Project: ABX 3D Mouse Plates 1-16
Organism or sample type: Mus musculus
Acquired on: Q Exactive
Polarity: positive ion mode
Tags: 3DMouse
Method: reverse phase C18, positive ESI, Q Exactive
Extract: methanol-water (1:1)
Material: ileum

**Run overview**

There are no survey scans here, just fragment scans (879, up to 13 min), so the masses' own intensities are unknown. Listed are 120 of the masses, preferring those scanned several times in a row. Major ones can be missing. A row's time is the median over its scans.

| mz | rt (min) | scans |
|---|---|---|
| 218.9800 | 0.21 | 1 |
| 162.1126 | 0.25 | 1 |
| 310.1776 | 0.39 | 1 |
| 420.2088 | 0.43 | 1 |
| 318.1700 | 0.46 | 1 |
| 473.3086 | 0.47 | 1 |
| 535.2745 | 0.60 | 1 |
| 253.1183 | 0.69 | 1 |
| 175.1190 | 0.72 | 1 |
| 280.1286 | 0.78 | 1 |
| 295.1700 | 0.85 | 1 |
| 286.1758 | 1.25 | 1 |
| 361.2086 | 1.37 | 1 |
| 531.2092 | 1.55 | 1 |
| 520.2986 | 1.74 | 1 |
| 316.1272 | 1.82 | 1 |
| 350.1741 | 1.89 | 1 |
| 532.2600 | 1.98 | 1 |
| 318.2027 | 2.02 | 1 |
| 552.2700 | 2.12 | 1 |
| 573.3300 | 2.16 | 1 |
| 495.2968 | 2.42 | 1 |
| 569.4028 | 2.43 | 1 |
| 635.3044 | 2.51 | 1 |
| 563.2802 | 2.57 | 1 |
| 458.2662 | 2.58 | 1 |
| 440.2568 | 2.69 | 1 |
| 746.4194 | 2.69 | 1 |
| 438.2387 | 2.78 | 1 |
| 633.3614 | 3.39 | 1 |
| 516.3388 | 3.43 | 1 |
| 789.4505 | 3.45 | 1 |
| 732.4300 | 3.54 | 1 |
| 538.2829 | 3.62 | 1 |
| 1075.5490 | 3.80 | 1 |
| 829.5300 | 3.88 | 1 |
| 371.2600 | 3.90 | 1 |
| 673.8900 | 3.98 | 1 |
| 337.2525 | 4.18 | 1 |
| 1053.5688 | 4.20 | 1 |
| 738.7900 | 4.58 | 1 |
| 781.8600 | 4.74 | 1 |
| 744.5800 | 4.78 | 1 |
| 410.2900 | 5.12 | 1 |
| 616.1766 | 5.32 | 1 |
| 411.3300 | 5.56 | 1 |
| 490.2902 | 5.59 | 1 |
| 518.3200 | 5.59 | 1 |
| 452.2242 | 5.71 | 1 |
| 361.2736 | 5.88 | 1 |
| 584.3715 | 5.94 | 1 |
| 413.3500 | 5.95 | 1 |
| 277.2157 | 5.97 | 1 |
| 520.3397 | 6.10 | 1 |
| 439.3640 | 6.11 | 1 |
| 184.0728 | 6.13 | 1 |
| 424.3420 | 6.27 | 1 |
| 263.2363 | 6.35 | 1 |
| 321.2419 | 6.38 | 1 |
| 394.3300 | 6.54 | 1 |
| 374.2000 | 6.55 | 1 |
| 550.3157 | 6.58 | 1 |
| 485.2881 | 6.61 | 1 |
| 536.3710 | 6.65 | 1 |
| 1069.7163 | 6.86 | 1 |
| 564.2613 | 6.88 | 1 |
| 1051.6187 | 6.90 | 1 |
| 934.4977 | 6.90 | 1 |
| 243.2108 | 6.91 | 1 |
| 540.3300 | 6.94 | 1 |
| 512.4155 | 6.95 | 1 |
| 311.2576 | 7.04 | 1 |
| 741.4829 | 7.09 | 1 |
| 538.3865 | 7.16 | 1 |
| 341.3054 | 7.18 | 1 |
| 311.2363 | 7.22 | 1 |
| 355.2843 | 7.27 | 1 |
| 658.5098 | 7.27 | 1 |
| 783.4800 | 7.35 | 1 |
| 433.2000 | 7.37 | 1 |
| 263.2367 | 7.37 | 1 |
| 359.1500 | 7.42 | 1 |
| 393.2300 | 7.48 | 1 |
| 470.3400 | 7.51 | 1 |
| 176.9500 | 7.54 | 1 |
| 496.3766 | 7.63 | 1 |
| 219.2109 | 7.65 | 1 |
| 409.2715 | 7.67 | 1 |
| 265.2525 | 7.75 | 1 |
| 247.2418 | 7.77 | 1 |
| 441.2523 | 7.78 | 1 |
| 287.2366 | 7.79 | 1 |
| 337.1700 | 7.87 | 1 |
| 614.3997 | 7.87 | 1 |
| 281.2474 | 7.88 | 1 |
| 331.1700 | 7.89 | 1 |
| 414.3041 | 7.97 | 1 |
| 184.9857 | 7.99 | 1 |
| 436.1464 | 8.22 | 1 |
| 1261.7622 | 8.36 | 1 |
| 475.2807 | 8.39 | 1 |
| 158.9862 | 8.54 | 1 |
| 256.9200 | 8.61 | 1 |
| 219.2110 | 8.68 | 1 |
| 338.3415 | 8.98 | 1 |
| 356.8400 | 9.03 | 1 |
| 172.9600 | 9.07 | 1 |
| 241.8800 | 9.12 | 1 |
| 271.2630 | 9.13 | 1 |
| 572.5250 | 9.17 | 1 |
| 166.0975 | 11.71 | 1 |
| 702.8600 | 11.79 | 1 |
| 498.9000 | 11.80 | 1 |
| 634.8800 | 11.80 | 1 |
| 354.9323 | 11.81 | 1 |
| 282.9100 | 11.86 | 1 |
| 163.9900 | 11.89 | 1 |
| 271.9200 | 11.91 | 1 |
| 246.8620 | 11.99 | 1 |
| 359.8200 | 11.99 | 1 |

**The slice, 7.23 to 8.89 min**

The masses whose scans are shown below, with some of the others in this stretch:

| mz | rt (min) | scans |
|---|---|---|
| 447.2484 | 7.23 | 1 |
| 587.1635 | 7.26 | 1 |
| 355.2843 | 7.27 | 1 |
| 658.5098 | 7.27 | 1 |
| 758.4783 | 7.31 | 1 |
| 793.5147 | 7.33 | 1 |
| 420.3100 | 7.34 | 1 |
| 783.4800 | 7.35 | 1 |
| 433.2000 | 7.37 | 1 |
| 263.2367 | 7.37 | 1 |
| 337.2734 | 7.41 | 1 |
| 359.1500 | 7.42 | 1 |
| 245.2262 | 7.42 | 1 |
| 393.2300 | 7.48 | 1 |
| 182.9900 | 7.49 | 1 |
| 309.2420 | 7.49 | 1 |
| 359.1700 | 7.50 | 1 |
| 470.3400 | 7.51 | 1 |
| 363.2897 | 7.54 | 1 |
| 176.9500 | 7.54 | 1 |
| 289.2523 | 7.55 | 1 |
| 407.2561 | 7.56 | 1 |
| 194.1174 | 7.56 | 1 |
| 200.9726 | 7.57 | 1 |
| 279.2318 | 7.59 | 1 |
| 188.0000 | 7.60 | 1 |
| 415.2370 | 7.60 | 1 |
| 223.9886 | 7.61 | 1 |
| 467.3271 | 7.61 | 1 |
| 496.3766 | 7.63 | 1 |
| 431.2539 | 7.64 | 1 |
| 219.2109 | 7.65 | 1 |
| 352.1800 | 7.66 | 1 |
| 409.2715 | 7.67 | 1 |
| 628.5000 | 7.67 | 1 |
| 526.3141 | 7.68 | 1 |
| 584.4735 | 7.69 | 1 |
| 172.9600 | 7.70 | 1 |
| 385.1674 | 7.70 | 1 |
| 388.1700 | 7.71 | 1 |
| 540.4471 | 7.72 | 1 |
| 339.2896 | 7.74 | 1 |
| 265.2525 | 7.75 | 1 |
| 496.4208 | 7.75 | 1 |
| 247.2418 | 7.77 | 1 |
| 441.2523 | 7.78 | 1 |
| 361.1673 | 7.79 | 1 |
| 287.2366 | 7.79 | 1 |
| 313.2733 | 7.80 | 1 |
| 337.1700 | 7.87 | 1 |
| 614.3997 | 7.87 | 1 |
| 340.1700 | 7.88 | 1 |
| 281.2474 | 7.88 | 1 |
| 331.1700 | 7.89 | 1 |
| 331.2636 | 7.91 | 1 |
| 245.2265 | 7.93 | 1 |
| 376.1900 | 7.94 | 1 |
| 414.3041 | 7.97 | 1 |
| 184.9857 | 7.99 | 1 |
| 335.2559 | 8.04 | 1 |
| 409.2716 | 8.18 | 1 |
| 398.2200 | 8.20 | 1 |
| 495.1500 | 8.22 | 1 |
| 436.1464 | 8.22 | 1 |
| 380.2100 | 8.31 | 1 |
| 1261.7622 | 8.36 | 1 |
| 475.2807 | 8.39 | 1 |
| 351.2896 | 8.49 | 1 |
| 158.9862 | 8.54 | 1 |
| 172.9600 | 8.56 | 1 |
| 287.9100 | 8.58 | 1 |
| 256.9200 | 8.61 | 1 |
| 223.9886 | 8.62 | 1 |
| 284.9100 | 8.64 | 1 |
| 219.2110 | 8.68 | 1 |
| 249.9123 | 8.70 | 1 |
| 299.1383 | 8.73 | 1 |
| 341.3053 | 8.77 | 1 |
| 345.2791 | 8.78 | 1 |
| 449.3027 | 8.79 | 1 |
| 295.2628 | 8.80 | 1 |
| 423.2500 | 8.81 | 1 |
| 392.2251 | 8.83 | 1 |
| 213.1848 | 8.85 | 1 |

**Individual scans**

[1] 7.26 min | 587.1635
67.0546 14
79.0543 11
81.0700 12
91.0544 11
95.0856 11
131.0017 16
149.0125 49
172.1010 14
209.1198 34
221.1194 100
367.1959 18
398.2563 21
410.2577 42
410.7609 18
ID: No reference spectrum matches. No confident formula. Fragments with one fitting formula: 95.0856 C7H11+, 91.0544 C7H7+, 81.0700 C6H9+, 79.0543 C6H7+, 67.0546 C5H7+.

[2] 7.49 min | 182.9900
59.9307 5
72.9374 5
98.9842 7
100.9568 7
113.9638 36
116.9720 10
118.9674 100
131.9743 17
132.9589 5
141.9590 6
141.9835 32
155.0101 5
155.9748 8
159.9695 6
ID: Reads as inorganic or metal-containing ion. (p = 0.80)

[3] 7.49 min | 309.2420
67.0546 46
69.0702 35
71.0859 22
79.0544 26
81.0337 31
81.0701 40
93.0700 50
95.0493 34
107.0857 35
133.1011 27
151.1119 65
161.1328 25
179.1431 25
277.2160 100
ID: A weak lead: FA 18:3;O methyl ester, C19H32O3, [M+H]+. (p = 0.63).
Peak formulas, by exact mass:
67.0546: C5H7+
69.0702: C5H9+
71.0859: C5H11+
79.0544: C6H7+
81.0337: C5H5O+
81.0701: C6H9+
93.0700: C7H9+
95.0493: C6H7O+
107.0857: C8H11+
133.1011: C10H13+
151.1119: C10H15O+
161.1328: C12H17+
179.1431: C12H19O+
277.2160: C18H29O2+ (loss of CH4O)

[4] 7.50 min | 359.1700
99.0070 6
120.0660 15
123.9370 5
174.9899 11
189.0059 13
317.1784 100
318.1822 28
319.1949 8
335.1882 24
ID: Reads as iron adduct ion (FeC17H35O2S+). This scan alone may not settle the call. (p = 0.80)

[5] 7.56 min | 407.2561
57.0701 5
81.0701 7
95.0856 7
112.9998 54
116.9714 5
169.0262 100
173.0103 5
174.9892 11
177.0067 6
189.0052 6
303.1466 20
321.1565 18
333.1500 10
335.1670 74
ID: Best ion formula, uncertain: C25H36NaO3+. This ion alone may not settle the call. (p = 0.67).
Peak formulas, by exact mass:
57.0701: C4H9+
81.0701: C6H9+
95.0856: C7H11+
169.0262: C9H6NaO2+

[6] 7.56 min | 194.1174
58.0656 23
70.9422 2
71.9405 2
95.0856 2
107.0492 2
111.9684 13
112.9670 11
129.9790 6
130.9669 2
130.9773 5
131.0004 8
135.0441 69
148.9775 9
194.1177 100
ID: Ion C11H16NO2+, likely [M]+ of C11H16NO2; structure open. (p = 0.73).
Structure candidates for C11H16NO2 [M]+, most likely first:
(4-carboxyphenyl)methyl-trimethylazanium, C[N+](C)(C)Cc1ccc(C(=O)O)cc1 (51%)
other (49%)
Peak formulas, by exact mass:
58.0656: C3H8N+
135.0441: C8H7O2+ (loss of C3H9N)
194.1177: precursor

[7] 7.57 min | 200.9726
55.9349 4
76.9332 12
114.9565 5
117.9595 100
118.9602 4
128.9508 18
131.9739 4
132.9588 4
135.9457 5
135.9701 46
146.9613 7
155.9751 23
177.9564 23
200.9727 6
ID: Reads as inorganic or metal-containing ion. (p = 0.80)

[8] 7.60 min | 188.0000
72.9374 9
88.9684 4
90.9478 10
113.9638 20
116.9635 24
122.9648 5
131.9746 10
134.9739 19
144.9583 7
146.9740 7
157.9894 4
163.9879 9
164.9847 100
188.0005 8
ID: Reads as inorganic or metal-containing ion. (p = 0.80)

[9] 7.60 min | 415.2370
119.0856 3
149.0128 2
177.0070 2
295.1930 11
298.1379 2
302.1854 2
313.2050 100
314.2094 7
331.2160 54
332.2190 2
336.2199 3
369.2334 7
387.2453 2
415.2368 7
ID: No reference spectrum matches. Ranked ion formulas (unconfirmed): C19H35N4O4S+ 0.16.

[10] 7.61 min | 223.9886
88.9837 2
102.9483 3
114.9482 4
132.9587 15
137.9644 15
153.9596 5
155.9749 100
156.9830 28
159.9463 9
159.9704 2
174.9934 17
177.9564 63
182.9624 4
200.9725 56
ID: Reads as inorganic or metal-containing ion. (p = 0.80)

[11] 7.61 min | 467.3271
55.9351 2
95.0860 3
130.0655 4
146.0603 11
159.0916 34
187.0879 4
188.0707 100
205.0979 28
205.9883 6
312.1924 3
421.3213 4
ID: A weak lead: FA 18:2 amide of tryptophan, C29H42N2O3, [M+H]+. (p = 0.68).
Peak formulas, by exact mass:
146.0603: C9H8NO+
159.0916: C10H11N2+
188.0707: C11H10NO2+
205.0979: C11H13N2O2+
421.3213: C28H41N2O+ (loss of CH2O2)

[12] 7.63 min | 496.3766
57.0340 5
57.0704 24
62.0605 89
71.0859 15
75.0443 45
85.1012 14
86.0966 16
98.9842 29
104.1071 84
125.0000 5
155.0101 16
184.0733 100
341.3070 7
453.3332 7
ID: A weak lead: LPC O-17:0, C25H54NO6P, [M+H]+. (p = 0.58).
Peak formulas, by exact mass:
57.0340: C3H5O+
57.0704: C4H9+
62.0605: C2H8NO+
71.0859: C5H11+
75.0443: C3H7O2+
85.1012: C6H13+
86.0966: C5H12N+
98.9842: H4O4P+
104.1071: C5H14NO+
125.0000: C2H6O4P+
155.0101: C3H8O5P+
184.0733: C5H15NO4P+
453.3332: C23H50O6P+ (loss of C2H5N)

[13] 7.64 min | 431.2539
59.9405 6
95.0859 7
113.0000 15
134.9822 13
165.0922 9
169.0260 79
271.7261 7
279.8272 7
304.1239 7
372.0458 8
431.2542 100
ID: Best ion formula, uncertain: C24H35N2O5+. This scan alone may not settle the call.

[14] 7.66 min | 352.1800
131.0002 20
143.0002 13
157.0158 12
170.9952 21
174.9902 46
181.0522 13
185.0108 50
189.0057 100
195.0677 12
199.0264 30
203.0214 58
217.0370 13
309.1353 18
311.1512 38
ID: Reads as metal adduct ion. (p = 0.76)

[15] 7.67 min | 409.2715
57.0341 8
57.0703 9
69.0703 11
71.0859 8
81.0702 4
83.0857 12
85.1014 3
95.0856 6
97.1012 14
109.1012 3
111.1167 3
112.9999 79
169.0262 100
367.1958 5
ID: Ion C20H42O6P+, likely [M+H]+ of C20H41O6P; structure open. (p = 0.90).
Structure candidates for C20H41O6P [M+H]+, most likely first:
CCCCCCCCCCCCCCCC1OCC(COP(=O)(O)OC)O1 (in silico) (19%)
other (81%)
Peak formulas, by exact mass:
57.0341: C3H5O+
57.0703: C4H9+
69.0703: C5H9+
71.0859: C5H11+
83.0857: C6H11+
95.0856: C7H11+
97.1012: C7H13+
112.9999: CH6O4P+
169.0262: C4H10O5P+

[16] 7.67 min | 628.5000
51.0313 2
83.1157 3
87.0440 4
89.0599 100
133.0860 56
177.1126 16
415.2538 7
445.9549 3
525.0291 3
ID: Tentatively CCCCCCCCCCCCCCOCCOCCOCCOCCOCCOCCOCCOCCOCCO or a related isomer (C32H66O10, [M+NH4]+). (p = 0.66). Likely class: Organooxygen compounds.
Peak formulas, by exact mass:
87.0440: C4H7O2+
89.0599: C4H9O2+
133.0860: C6H13O3+
177.1126: C8H17O4+
415.2538: C18H39O10+

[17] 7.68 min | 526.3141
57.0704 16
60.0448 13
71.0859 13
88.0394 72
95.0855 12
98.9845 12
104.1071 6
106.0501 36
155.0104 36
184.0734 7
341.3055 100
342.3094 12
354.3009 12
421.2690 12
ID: A weak lead: LPS 18:0, C24H48NO9P, [M+H]+. (p = 0.68).
Peak formulas, by exact mass:
57.0704: C4H9+
60.0448: C2H6NO+
71.0859: C5H11+
88.0394: C3H6NO2+
95.0855: C7H11+
98.9845: H4O4P+
104.1071: C5H14NO+
106.0501: C3H8NO3+
155.0104: C3H8O5P+
184.0734: C5H15NO4P+
341.3055: C21H41O3+
354.3009: C21H40NO3+

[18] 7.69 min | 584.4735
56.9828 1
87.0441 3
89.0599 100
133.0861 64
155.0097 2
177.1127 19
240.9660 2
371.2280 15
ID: Tentatively CCCCCCCCCCCCCCOCCOCCOCCOCCOCCOCCOCCOCCO or a related isomer (C30H62O9, [M+NH4]+). (p = 0.60). Likely class: Organooxygen compounds.
Peak formulas, by exact mass:
89.0599: C4H9O2+
133.0861: C6H13O3+
177.1127: C8H17O4+
371.2280: C16H35O9+

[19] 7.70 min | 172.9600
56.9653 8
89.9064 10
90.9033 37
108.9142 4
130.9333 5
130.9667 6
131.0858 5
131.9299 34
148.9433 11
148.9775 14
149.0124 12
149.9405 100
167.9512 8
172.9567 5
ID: Reads as inorganic or metal-containing ion. (p = 0.80)

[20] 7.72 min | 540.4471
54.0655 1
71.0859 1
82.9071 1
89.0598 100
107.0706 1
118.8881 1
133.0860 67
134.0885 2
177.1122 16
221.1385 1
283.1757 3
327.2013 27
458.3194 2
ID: Tentatively CCCCCCCCCCCCCCOCCOCCOCCOCCOCCOCCOCCO or a related isomer (C28H58O8, [M+NH4]+). (p = 0.61).
Peak formulas, by exact mass:
327.2013: C14H31O8+

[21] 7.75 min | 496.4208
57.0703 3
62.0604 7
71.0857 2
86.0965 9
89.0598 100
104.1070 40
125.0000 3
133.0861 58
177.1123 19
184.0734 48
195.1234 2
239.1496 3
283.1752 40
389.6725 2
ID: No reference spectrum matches. No confident formula. Fragments with one fitting formula: 133.0861 C6H13O3+, 104.1070 C5H14NO+, 89.0598 C4H9O2+, 86.0965 C5H12N+, 62.0604 C2H8NO+.

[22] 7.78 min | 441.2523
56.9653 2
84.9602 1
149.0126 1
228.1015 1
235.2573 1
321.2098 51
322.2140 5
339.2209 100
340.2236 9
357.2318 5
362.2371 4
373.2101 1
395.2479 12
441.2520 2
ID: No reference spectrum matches. Ranked ion formulas (unconfirmed): C21H37N4O4S+ 0.49; C20H43O6P2+ 0.38. Neutral losses: CH2O2 to 395.2479.

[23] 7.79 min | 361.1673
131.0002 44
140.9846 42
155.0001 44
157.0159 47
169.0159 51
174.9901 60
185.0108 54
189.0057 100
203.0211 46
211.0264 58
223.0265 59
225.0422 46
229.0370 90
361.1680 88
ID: Reads as metal adduct ion. (p = 0.87)

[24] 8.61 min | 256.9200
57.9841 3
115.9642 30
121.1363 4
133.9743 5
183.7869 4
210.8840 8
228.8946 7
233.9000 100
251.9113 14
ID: Reads as inorganic or metal-containing ion. (p = 0.80)

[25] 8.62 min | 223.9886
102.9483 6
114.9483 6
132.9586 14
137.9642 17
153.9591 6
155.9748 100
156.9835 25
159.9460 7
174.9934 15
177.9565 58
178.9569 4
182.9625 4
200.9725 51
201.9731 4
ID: Reads as inorganic or metal-containing ion. (p = 0.80)

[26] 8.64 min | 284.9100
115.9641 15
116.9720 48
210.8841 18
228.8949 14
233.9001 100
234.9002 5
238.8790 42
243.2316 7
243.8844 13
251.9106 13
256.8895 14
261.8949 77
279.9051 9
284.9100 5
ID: Reads as inorganic or metal-containing ion. (p = 0.80)

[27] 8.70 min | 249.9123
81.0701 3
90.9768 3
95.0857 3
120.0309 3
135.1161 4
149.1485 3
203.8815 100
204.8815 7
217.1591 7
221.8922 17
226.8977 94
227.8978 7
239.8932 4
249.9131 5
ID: Reads as inorganic or metal-containing ion. (p = 0.80)

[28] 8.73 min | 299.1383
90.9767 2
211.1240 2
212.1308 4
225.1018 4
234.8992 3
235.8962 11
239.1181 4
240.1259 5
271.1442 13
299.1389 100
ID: Best ion formula, uncertain: C17H19N2O3+. This scan alone may not settle the call. (p = 0.87).
Structure candidates for C17H18N2O3 [M+H]+, most likely first:
COC(=O)c1ccc(C=C2N=C3CCCCCN3C2=O)cc1 (5%)
CC#Cc1ccc(C2C(=O)N3CCCCN3C2=O)c(OC)c1 (4%)
CN(C)c1ccc2c(c1)CCC(=O)C1=C2NC(C(=O)O)C=C1 (3%)
other (88%)
Peak formulas, by exact mass:
211.1240: C14H15N2+ (loss of C3H4O3)
212.1308: C14H16N2+•
225.1018: C14H13N2O+ (loss of C3H6O2)
239.1181: C15H15N2O+ (loss of C2H4O2)
240.1259: C15H16N2O+•
271.1442: C16H19N2O2+ (loss of CO)
299.1389: precursor

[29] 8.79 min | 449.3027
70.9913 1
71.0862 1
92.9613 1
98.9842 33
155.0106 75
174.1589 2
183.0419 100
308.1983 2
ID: Best ion formula, uncertain: C23H46O6P+. This scan alone may not settle the call. (p = 0.70).
Peak formulas, by exact mass:
98.9842: H4O4P+
155.0106: C3H8O5P+
183.0419: C5H12O5P+

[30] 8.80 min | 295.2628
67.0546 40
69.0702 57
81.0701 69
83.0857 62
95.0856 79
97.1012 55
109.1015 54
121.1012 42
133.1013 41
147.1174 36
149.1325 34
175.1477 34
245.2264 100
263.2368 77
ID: A weak lead: FA 18:1;O methyl ester, C19H36O3, [M+H-H2O]+. (p = 0.66).
Peak formulas, by exact mass:
67.0546: C5H7+
69.0702: C5H9+
81.0701: C6H9+
83.0857: C6H11+
95.0856: C7H11+
97.1012: C7H13+
109.1015: C8H13+
121.1012: C9H13+
133.1013: C10H13+
147.1174: C11H15+
149.1325: C11H17+
245.2264: C18H29+
263.2368: C18H31O+ (loss of CH4O)

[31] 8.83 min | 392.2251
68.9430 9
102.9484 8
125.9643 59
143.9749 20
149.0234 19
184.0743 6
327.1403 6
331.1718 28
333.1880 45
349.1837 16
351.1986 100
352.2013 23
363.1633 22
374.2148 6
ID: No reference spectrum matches. Ranked ion formulas (unconfirmed): C22H34NO3S+ 0.91. The first would be C22H33NO3S as [M+H]+. If C22H34NO3S+: fragment formulas: 374.2148 C22H32NO2S+, 351.1986 C20H31O3S+, 349.1837 C20H29O3S+, 333.1880 C20H29O2S+, 331.1718 C20H27O2S+, 149.0234 C8H5O3+, 143.9749 C4H2NO3S+, 125.9643 C4NO2S+.

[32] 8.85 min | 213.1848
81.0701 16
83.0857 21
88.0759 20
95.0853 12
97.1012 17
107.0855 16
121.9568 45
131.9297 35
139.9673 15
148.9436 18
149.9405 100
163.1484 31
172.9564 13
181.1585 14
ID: The ion is C13H25O2+. Some main peaks are unassigned, so the spectrum may be mixed.

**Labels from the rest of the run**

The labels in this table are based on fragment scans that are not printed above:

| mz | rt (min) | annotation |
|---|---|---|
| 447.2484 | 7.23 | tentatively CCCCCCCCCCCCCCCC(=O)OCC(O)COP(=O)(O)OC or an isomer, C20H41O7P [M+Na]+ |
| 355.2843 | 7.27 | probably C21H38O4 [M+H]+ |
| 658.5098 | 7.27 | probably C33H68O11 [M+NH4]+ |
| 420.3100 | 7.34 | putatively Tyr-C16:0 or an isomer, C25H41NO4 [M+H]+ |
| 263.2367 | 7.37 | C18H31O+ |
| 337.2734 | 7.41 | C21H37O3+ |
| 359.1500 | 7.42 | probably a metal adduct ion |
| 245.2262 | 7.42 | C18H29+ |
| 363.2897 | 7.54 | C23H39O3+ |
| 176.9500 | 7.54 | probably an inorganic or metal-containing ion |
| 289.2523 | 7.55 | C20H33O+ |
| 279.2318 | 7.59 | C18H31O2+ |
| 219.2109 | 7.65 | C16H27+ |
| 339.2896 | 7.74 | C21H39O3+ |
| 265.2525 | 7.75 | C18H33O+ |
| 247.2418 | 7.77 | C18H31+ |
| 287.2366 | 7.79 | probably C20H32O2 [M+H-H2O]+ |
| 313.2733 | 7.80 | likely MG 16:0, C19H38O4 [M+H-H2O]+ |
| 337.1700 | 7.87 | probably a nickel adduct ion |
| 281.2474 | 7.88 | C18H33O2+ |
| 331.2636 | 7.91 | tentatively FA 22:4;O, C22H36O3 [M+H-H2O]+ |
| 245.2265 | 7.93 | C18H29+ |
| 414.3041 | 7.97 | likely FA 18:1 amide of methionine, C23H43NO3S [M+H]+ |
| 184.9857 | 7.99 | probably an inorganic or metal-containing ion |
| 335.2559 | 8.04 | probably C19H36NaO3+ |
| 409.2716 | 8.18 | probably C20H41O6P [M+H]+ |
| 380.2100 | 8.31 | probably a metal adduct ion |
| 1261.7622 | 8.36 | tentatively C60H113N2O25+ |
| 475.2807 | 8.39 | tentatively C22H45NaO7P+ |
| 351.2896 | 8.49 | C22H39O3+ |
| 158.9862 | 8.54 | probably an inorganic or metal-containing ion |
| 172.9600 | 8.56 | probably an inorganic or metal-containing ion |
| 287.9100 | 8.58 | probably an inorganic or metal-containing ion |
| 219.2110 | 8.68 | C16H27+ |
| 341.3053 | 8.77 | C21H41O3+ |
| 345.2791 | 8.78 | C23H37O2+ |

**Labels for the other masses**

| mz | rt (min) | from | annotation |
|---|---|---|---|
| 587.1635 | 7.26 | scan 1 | unassigned |
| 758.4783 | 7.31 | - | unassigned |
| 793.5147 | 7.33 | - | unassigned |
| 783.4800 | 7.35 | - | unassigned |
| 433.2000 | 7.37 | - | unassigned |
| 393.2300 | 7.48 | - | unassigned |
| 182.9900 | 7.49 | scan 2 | probably an inorganic or metal-containing ion |
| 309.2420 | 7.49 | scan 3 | tentatively FA 18:3;O methyl ester, C19H32O3 [M+H]+ |
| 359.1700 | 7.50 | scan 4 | probably an iron adduct ion |
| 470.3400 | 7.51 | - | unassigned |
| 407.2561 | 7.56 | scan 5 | tentatively C25H36NaO3+ |
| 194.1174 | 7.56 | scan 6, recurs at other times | probably C11H16NO2 [M]+ (perhaps background, or a peak's tail) |
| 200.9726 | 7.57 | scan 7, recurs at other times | probably an inorganic or metal-containing ion (perhaps background, or a peak's tail) |
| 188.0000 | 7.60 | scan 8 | probably an inorganic or metal-containing ion |
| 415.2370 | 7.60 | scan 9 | unassigned |
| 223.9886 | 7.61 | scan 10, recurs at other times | probably an inorganic or metal-containing ion (perhaps background, or a peak's tail) |
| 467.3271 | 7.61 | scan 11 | tentatively FA 18:2 amide of tryptophan, C29H42N2O3 [M+H]+ |
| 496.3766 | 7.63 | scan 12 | tentatively LPC O-17:0, C25H54NO6P [M+H]+ |
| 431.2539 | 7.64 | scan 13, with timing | tentatively C24H35N2O5+, though it may just be [M+Na]+ of the molecule that gives 409.2715 (C20H41O6P) |
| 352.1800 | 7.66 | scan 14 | probably a metal adduct ion |
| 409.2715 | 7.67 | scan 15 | probably C20H41O6P [M+H]+ |
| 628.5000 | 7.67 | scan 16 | tentatively CCCCCCCCCCCCCCOCCOCCOCCOCCOCCOCCOCCOCCOCCO or an isomer, C32H66O10 [M+NH4]+, usually a lab contaminant |
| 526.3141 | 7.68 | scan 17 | tentatively LPS 18:0, C24H48NO9P [M+H]+ |
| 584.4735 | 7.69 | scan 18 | tentatively CCCCCCCCCCCCCCOCCOCCOCCOCCOCCOCCOCCOCCO or an isomer, C30H62O9 [M+NH4]+, usually a lab contaminant |
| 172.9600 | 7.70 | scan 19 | probably an inorganic or metal-containing ion |
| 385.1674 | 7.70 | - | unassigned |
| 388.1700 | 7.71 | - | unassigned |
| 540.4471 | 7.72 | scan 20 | tentatively CCCCCCCCCCCCCCOCCOCCOCCOCCOCCOCCOCCO or an isomer, C28H58O8 [M+NH4]+, usually a lab contaminant |
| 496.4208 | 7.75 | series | likely a PEG-type polymer or detergent, one of a series 44.026 Da apart in neutral mass |
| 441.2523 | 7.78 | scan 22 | unassigned |
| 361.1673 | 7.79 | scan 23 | probably a metal adduct ion |
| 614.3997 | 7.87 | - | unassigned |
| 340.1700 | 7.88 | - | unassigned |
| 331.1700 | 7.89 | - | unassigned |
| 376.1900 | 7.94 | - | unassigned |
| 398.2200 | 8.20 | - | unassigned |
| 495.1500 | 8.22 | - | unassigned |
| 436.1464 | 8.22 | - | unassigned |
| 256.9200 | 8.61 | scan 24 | probably an inorganic or metal-containing ion |
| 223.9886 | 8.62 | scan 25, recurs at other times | probably an inorganic or metal-containing ion (perhaps background, or a peak's tail) |
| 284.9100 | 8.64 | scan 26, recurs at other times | probably an inorganic or metal-containing ion (perhaps background, or a peak's tail) |
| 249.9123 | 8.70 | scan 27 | probably an inorganic or metal-containing ion |
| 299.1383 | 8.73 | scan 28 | tentatively C17H19N2O3+ |
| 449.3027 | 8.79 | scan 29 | tentatively C23H46O6P+ |
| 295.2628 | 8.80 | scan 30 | tentatively FA 18:1;O methyl ester, C19H36O3 [M+H-H2O]+ |
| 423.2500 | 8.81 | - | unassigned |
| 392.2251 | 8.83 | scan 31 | unassigned |
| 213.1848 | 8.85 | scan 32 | probably C13H25O2+ (the spectrum may be mixed) |